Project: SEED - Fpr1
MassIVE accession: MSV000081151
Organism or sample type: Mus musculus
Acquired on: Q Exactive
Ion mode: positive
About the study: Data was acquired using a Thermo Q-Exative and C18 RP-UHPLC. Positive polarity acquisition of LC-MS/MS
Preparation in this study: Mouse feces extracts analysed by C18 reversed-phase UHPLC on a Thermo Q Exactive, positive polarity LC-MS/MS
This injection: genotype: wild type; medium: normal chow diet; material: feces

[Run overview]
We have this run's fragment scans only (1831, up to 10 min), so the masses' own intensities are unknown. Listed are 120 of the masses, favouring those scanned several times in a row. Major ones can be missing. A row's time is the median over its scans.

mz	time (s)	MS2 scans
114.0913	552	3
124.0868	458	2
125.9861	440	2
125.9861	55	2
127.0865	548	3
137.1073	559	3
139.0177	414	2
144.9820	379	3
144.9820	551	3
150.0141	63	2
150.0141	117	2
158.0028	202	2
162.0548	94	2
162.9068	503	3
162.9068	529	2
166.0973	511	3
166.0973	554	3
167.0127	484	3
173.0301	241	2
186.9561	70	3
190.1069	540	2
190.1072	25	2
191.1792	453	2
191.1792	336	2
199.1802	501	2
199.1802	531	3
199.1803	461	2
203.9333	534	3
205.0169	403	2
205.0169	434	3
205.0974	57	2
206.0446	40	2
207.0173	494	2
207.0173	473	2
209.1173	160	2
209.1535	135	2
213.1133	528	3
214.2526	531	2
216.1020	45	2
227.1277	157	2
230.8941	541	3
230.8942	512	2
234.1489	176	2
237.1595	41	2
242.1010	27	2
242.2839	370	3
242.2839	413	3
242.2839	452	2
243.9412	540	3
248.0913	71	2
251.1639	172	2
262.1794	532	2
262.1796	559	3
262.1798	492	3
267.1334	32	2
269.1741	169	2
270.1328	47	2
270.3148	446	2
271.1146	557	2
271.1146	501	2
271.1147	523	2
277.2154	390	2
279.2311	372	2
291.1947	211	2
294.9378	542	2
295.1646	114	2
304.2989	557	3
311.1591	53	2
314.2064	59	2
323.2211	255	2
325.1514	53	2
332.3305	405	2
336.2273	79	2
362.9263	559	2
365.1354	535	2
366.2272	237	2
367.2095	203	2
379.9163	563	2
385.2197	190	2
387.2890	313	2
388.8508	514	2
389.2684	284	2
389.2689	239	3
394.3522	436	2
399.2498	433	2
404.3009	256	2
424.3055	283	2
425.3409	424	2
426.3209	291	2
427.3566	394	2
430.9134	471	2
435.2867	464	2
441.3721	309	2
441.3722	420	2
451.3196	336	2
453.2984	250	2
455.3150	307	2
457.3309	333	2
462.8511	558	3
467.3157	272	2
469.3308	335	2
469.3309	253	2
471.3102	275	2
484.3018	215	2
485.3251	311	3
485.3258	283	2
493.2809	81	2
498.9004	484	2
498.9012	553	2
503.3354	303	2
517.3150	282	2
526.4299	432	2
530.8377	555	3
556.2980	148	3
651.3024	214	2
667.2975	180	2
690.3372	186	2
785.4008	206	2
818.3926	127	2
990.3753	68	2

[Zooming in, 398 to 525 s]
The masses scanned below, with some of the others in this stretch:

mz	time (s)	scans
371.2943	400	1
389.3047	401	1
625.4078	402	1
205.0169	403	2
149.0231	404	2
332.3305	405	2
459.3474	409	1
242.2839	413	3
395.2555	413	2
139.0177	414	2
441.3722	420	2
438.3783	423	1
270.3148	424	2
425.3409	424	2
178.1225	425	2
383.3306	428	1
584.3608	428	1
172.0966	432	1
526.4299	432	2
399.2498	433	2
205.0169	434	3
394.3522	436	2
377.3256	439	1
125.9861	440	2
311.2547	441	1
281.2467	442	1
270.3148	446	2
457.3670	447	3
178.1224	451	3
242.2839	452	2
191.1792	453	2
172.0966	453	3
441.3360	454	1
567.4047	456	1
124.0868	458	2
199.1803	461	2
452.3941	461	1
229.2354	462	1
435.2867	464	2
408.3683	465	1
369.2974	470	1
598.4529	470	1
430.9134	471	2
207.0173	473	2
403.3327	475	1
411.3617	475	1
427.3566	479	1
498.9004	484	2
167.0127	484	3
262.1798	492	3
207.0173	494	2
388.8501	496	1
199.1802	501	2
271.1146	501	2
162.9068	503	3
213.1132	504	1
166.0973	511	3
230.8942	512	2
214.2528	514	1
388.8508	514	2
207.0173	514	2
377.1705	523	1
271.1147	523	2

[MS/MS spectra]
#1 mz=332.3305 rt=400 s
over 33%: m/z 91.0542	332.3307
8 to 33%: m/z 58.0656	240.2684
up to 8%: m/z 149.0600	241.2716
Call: Composition C23H42N+; not identified further. Confidence 1.00.
Annotated peaks: 332.3307 C23H42N+ (precursor); 240.2684 C16H34N+; 91.0542 C7H7+; 58.0656 C3H8N+

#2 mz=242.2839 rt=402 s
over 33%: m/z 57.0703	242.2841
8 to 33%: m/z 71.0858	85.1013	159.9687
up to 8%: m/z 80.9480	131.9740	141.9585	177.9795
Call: Composition C16H36N+; not identified further. Confidence 1.00.
Annotated peaks: 242.2841 C16H36N+ (precursor); 85.1013 C6H13+; 71.0858 C5H11+; 57.0703 C4H9+

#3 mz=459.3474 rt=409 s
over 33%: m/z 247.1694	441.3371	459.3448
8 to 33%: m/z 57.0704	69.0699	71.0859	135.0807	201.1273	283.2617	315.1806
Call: Tentative composition C29H47O4+. Confidence 0.53.
Annotated peaks: 459.3448 C29H47O4+ (precursor); 441.3371 C29H45O3+; 247.1694 C16H23O2+; 201.1273 C14H17O+; 135.0807 C9H11O+; 71.0859 C5H11+; 69.0699 C5H9+; 57.0704 C4H9+

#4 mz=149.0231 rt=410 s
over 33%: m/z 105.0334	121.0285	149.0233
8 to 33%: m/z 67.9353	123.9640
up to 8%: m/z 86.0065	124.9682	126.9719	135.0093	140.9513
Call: Composition C8H5O3+; not identified further. Confidence 1.00.
Annotated peaks: 149.0233 C8H5O3+ (precursor); 121.0285 C7H5O2+; 105.0334 C7H5O+

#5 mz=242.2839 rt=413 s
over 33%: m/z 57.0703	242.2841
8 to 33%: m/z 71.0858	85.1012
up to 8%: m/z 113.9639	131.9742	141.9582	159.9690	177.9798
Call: Composition C16H36N+; not identified further. Confidence 1.00.
Annotated peaks: 242.2841 C16H36N+ (precursor); 85.1012 C6H13+; 71.0858 C5H11+; 57.0703 C4H9+

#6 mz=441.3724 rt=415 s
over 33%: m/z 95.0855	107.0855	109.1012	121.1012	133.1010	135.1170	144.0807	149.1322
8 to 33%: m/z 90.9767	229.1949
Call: Composition C30H49O2+; not identified further. Confidence 1.00. Class: Prenol lipids.
Annotated peaks: 229.1949 C17H25+; 149.1322 C11H17+; 135.1170 C10H15+; 133.1010 C10H13+; 121.1012 C9H13+; 109.1012 C8H13+; 107.0855 C8H11+; 95.0855 C7H11+

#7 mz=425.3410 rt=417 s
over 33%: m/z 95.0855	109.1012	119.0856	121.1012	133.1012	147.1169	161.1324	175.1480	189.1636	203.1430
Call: Composition C29H45O2+; not identified further. Confidence 1.00.
Annotated peaks: 203.1430 C14H19O+; 189.1636 C14H21+; 175.1480 C13H19+; 161.1324 C12H17+; 147.1169 C11H15+; 133.1012 C10H13+; 121.1012 C9H13+; 119.0856 C9H11+; 109.1012 C8H13+; 95.0855 C7H11+

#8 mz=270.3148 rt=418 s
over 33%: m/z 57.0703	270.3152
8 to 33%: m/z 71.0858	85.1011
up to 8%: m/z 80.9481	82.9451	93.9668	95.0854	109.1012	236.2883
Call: Composition C18H40N+; not identified further. Confidence 1.00.
Annotated peaks: 270.3152 C18H40N+ (precursor); 85.1011 C6H13+; 71.0858 C5H11+; 57.0703 C4H9+

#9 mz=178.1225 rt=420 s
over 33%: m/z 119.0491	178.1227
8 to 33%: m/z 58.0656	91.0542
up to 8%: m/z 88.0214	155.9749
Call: Composition C11H16NO+; not identified further. Confidence 1.00.
Annotated peaks: 178.1227 C11H16NO+ (precursor); 119.0491 C8H7O+; 91.0542 C7H7+; 58.0656 C3H8N+
Chance of each structure for C11H16NO [M]+: (3-formylphenyl)methyl-trimethylazanium, C[N+](C)(C)Cc1cccc(C=O)c1: 34%; (2-formylphenyl)methyl-trimethylazanium, C[N+](C)(C)Cc1ccccc1C=O: 27%; trimethyl(phenacyl)azanium, C[N+](C)(C)CC(=O)c1ccccc1: 16%; (4-formylphenyl)methyl-trimethylazanium, C[N+](C)(C)Cc1ccc(C=O)cc1: 4%; something else: 19%

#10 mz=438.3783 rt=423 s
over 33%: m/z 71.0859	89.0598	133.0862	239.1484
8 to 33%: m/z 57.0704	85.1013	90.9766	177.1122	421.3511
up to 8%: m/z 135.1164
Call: Ion C23H52NO6+, likely [M+NH4]+ of C23H48O6; structure open. Confidence 0.97.
Annotated peaks: 421.3511 C23H49O6+; 239.1484 C10H23O6+; 135.1164 C10H15+; 85.1013 C6H13+; 71.0859 C5H11+; 57.0704 C4H9+

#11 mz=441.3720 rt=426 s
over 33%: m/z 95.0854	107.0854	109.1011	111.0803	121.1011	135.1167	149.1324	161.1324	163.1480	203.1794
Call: Composition C30H49O2+; not identified further. Confidence 1.00. Class: Prenol lipids.
Annotated peaks: 203.1794 C15H23+; 163.1480 C12H19+; 161.1324 C12H17+; 149.1324 C11H17+; 135.1167 C10H15+; 121.1011 C9H13+; 111.0803 C7H11O+; 109.1011 C8H13+; 107.0854 C8H11+; 95.0854 C7H11+

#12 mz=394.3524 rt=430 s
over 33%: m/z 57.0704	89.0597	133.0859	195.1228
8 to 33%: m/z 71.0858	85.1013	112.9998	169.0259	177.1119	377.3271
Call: Ion C21H48NO5+, likely [M+NH4]+ of C21H44O5; structure open. Confidence 0.98.
Annotated peaks: 377.3271 C21H45O5+; 195.1228 C8H19O5+; 85.1013 C6H13+; 71.0858 C5H11+; 57.0704 C4H9+

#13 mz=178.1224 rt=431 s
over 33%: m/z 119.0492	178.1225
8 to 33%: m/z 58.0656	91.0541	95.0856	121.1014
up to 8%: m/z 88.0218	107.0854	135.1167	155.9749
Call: Composition C11H16NO+; not identified further. Confidence 1.00.
Annotated peaks: 178.1225 C11H16NO+ (precursor); 135.1167 C10H15+; 121.1014 C9H13+; 119.0492 C8H7O+; 107.0854 C8H11+; 95.0856 C7H11+; 91.0541 C7H7+; 58.0656 C3H8N+
Chance of each structure for C11H16NO [M]+: (3-formylphenyl)methyl-trimethylazanium, C[N+](C)(C)Cc1cccc(C=O)c1: 34%; (2-formylphenyl)methyl-trimethylazanium, C[N+](C)(C)Cc1ccccc1C=O: 27%; trimethyl(phenacyl)azanium, C[N+](C)(C)CC(=O)c1ccccc1: 16%; (4-formylphenyl)methyl-trimethylazanium, C[N+](C)(C)Cc1ccc(C=O)cc1: 4%; something else: 19%

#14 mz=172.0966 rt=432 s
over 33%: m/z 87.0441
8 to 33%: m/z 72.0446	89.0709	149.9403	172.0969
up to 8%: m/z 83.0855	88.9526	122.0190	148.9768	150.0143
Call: Composition C8H14NO3+; not identified further. Confidence 0.91.
Annotated peaks: 172.0969 C8H14NO3+ (precursor); 87.0441 C4H7O2+; 83.0855 C6H11+; 72.0446 C3H6NO+

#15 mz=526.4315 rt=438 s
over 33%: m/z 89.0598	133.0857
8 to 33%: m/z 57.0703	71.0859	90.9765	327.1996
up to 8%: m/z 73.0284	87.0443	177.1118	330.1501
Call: Ion C27H60NO8+, likely [M+NH4]+ of C27H56O8; structure open. Confidence 0.96.
Annotated peaks: 87.0443 C4H7O2+; 73.0284 C3H5O2+; 71.0859 C5H11+; 57.0703 C4H9+
Chance of each structure for C27H56O8 [M+NH4]+: CCCCCCCCCCCCCOCCOCCOCCOCCOCCOCCOCCO: 19%; CCCCCCCCCCCC(C)OCCOCCOCCOCCOCCOCCOCCO (in silico): 10%; something else: 71%

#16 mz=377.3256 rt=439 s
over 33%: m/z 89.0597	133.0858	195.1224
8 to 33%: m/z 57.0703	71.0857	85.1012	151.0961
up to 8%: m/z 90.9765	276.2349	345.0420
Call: Appears at about the same time as scan 12, and together they fit one molecule, C21H44O5, as [M+NH4]+ there and [M+H]+ here. [M+H]+ of C21H44O5; a weak lead is 2-[2-[2-(2-tridecoxyethoxy)ethoxy]ethoxy]ethanol, CCCCCCCCCCCCCOCCOCCOCCOCCO or something close to it. Confidence 0.57.
Annotated peaks: 195.1224 C8H19O5+; 151.0961 C6H15O4+; 85.1012 C6H13+; 71.0857 C5H11+; 57.0703 C4H9+

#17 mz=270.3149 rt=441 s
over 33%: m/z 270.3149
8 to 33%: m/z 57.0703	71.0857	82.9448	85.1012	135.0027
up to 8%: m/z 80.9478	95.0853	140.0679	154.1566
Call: Composition C18H40N+; not identified further. Confidence 1.00.
Annotated peaks: 270.3149 C18H40N+ (precursor); 85.1012 C6H13+; 71.0857 C5H11+; 57.0703 C4H9+

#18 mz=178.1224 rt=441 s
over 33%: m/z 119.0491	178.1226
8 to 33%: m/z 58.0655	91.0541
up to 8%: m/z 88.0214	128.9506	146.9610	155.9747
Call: Composition C11H16NO+; not identified further. Confidence 1.00.
Annotated peaks: 178.1226 C11H16NO+ (precursor); 119.0491 C8H7O+; 91.0541 C7H7+; 58.0655 C3H8N+
Chance of each structure for C11H16NO [M]+: (3-formylphenyl)methyl-trimethylazanium, C[N+](C)(C)Cc1cccc(C=O)c1: 34%; (2-formylphenyl)methyl-trimethylazanium, C[N+](C)(C)Cc1ccccc1C=O: 27%; trimethyl(phenacyl)azanium, C[N+](C)(C)CC(=O)c1ccccc1: 16%; (4-formylphenyl)methyl-trimethylazanium, C[N+](C)(C)Cc1ccc(C=O)cc1: 4%; something else: 19%

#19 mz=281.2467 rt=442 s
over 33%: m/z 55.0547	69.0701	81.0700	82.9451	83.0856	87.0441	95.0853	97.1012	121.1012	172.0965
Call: Composition C18H33O2+; not identified further. Confidence 1.00. Class: Fatty Acyls.
Annotated peaks: 121.1012 C9H13+; 97.1012 C7H13+; 95.0853 C7H11+; 87.0441 C4H7O2+; 83.0856 C6H11+; 81.0700 C6H9+; 69.0701 C5H9+; 55.0547 C4H7+

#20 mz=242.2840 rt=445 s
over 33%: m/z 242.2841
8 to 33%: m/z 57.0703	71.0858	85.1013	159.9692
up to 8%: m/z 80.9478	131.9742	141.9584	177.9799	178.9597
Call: Composition C16H36N+; not identified further. Confidence 1.00.
Annotated peaks: 242.2841 C16H36N+ (precursor); 85.1013 C6H13+; 71.0858 C5H11+; 57.0703 C4H9+

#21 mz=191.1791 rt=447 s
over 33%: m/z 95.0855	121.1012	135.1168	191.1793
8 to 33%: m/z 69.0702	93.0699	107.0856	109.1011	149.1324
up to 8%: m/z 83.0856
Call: Composition C14H23+; not identified further. Confidence 1.00.
Annotated peaks: 191.1793 C14H23+ (precursor); 149.1324 C11H17+; 135.1168 C10H15+; 121.1012 C9H13+; 109.1011 C8H13+; 107.0856 C8H11+; 95.0855 C7H11+; 93.0699 C7H9+; 83.0856 C6H11+; 69.0702 C5H9+

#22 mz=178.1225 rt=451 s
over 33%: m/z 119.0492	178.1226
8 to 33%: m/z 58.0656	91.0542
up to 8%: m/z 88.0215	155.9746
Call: Composition C11H16NO+; not identified further. Confidence 1.00. Class: Benzene and substituted derivatives.
Annotated peaks: 178.1226 C11H16NO+ (precursor); 119.0492 C8H7O+; 91.0542 C7H7+; 58.0656 C3H8N+
Chance of each structure for C11H16NO [M]+: (3-formylphenyl)methyl-trimethylazanium, C[N+](C)(C)Cc1cccc(C=O)c1: 34%; (2-formylphenyl)methyl-trimethylazanium, C[N+](C)(C)Cc1ccccc1C=O: 27%; trimethyl(phenacyl)azanium, C[N+](C)(C)CC(=O)c1ccccc1: 16%; (4-formylphenyl)methyl-trimethylazanium, C[N+](C)(C)Cc1ccc(C=O)cc1: 4%; something else: 19%

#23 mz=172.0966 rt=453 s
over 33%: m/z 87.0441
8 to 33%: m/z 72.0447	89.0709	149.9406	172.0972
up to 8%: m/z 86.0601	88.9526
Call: Composition C8H14NO3+; not identified further. Confidence 0.91.
Annotated peaks: 172.0972 C8H14NO3+ (precursor); 87.0441 C4H7O2+; 86.0601 C4H8NO+; 72.0447 C3H6NO+

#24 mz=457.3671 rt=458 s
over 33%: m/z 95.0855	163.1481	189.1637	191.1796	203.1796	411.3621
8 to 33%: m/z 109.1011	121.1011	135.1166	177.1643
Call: Ion C30H49O3+, likely [M+H]+ of C30H48O3; structure open. Confidence 0.96.
Annotated peaks: 411.3621 C29H47O+; 203.1796 C15H23+; 191.1796 C14H23+; 189.1637 C14H21+; 177.1643 C13H21+; 163.1481 C12H19+; 135.1166 C10H15+; 121.1011 C9H13+; 109.1011 C8H13+; 95.0855 C7H11+

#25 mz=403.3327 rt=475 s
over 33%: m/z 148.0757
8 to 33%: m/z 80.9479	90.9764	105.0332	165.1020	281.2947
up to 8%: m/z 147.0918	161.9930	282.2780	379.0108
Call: Low-mass fragments fit 147.0918 C9H11N2+. Tentative formulas, best first: C25H43N2O2+, score 0.19. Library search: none.

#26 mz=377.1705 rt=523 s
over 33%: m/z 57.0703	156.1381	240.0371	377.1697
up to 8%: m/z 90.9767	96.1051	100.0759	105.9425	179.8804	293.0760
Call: Tentative formulas, best first: C19H25N2O6+, score 0.63. The first would be C19H24N2O6 as [M+H]+. If C19H25N2O6+: fragments: 293.0760 C13H13N2O6+, 156.1381 C9H18NO+, 100.0759 C5H10NO+, 57.0703 C4H9+. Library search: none.

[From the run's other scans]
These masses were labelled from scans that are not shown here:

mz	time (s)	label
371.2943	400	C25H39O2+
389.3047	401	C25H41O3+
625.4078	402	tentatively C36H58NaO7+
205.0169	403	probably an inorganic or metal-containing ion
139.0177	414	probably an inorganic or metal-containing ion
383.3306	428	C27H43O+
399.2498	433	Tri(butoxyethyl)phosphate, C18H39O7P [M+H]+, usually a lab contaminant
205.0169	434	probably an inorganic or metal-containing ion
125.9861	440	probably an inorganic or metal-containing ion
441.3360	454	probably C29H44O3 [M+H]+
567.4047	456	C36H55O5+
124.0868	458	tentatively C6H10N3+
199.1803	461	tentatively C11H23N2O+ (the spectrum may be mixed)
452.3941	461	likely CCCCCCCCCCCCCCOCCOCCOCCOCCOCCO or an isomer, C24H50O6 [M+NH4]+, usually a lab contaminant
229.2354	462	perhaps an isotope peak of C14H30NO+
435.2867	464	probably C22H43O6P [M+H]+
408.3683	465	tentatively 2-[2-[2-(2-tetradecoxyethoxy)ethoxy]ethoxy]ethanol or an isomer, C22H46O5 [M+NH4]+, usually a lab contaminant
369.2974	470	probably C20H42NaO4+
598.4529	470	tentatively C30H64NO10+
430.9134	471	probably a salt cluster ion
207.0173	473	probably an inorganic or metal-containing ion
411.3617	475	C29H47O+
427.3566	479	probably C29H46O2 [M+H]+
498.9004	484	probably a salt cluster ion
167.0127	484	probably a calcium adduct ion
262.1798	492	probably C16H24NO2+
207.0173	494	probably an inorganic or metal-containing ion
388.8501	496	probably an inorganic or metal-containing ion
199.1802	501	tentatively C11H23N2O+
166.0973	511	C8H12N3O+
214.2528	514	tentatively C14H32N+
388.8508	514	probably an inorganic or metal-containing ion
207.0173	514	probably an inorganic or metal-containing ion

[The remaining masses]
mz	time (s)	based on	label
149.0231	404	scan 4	C8H5O3+
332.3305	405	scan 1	C23H42N+
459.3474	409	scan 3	tentatively C29H47O4+
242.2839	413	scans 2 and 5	C16H36N+
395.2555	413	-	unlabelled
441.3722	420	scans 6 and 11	C30H49O2+
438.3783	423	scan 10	probably C23H48O6 [M+NH4]+, in a PEG-type series, so probably a contaminant
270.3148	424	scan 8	C18H40N+
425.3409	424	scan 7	C29H45O2+
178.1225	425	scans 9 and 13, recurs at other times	C11H16NO+ (perhaps background, or a peak's tail)
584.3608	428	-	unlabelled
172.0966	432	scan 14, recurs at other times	C8H14NO3+ (perhaps background, or a peak's tail)
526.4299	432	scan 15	probably C27H56O8 [M+NH4]+, in a PEG-type series, so probably a contaminant
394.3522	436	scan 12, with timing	probably [M+NH4]+ of the molecule that gives 377.3256 (C21H44O5), usually a lab contaminant
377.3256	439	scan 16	tentatively 2-[2-[2-(2-tridecoxyethoxy)ethoxy]ethoxy]ethanol or an isomer, C21H44O5 [M+H]+, usually a lab contaminant
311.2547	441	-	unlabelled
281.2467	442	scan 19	C18H33O2+
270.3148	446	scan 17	C18H40N+
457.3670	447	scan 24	probably C30H48O3 [M+H]+
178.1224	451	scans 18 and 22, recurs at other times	C11H16NO+ (perhaps background, or a peak's tail)
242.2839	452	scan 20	C16H36N+
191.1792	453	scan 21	C14H23+
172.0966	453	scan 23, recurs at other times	C8H14NO3+ (perhaps background, or a peak's tail)
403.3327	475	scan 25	unlabelled
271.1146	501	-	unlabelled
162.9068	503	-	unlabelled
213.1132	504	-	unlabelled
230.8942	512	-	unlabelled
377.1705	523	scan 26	unlabelled
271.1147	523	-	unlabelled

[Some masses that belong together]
- At 439 s, 2 masses probably come from one molecule, tentatively 2-[2-[2-(2-tridecoxyethoxy)ethoxy]ethoxy]ethanol or an isomer (C21H44O5), usually a lab contaminant: 377.3256 [M+H]+ and 394.3522 [M+NH4]+.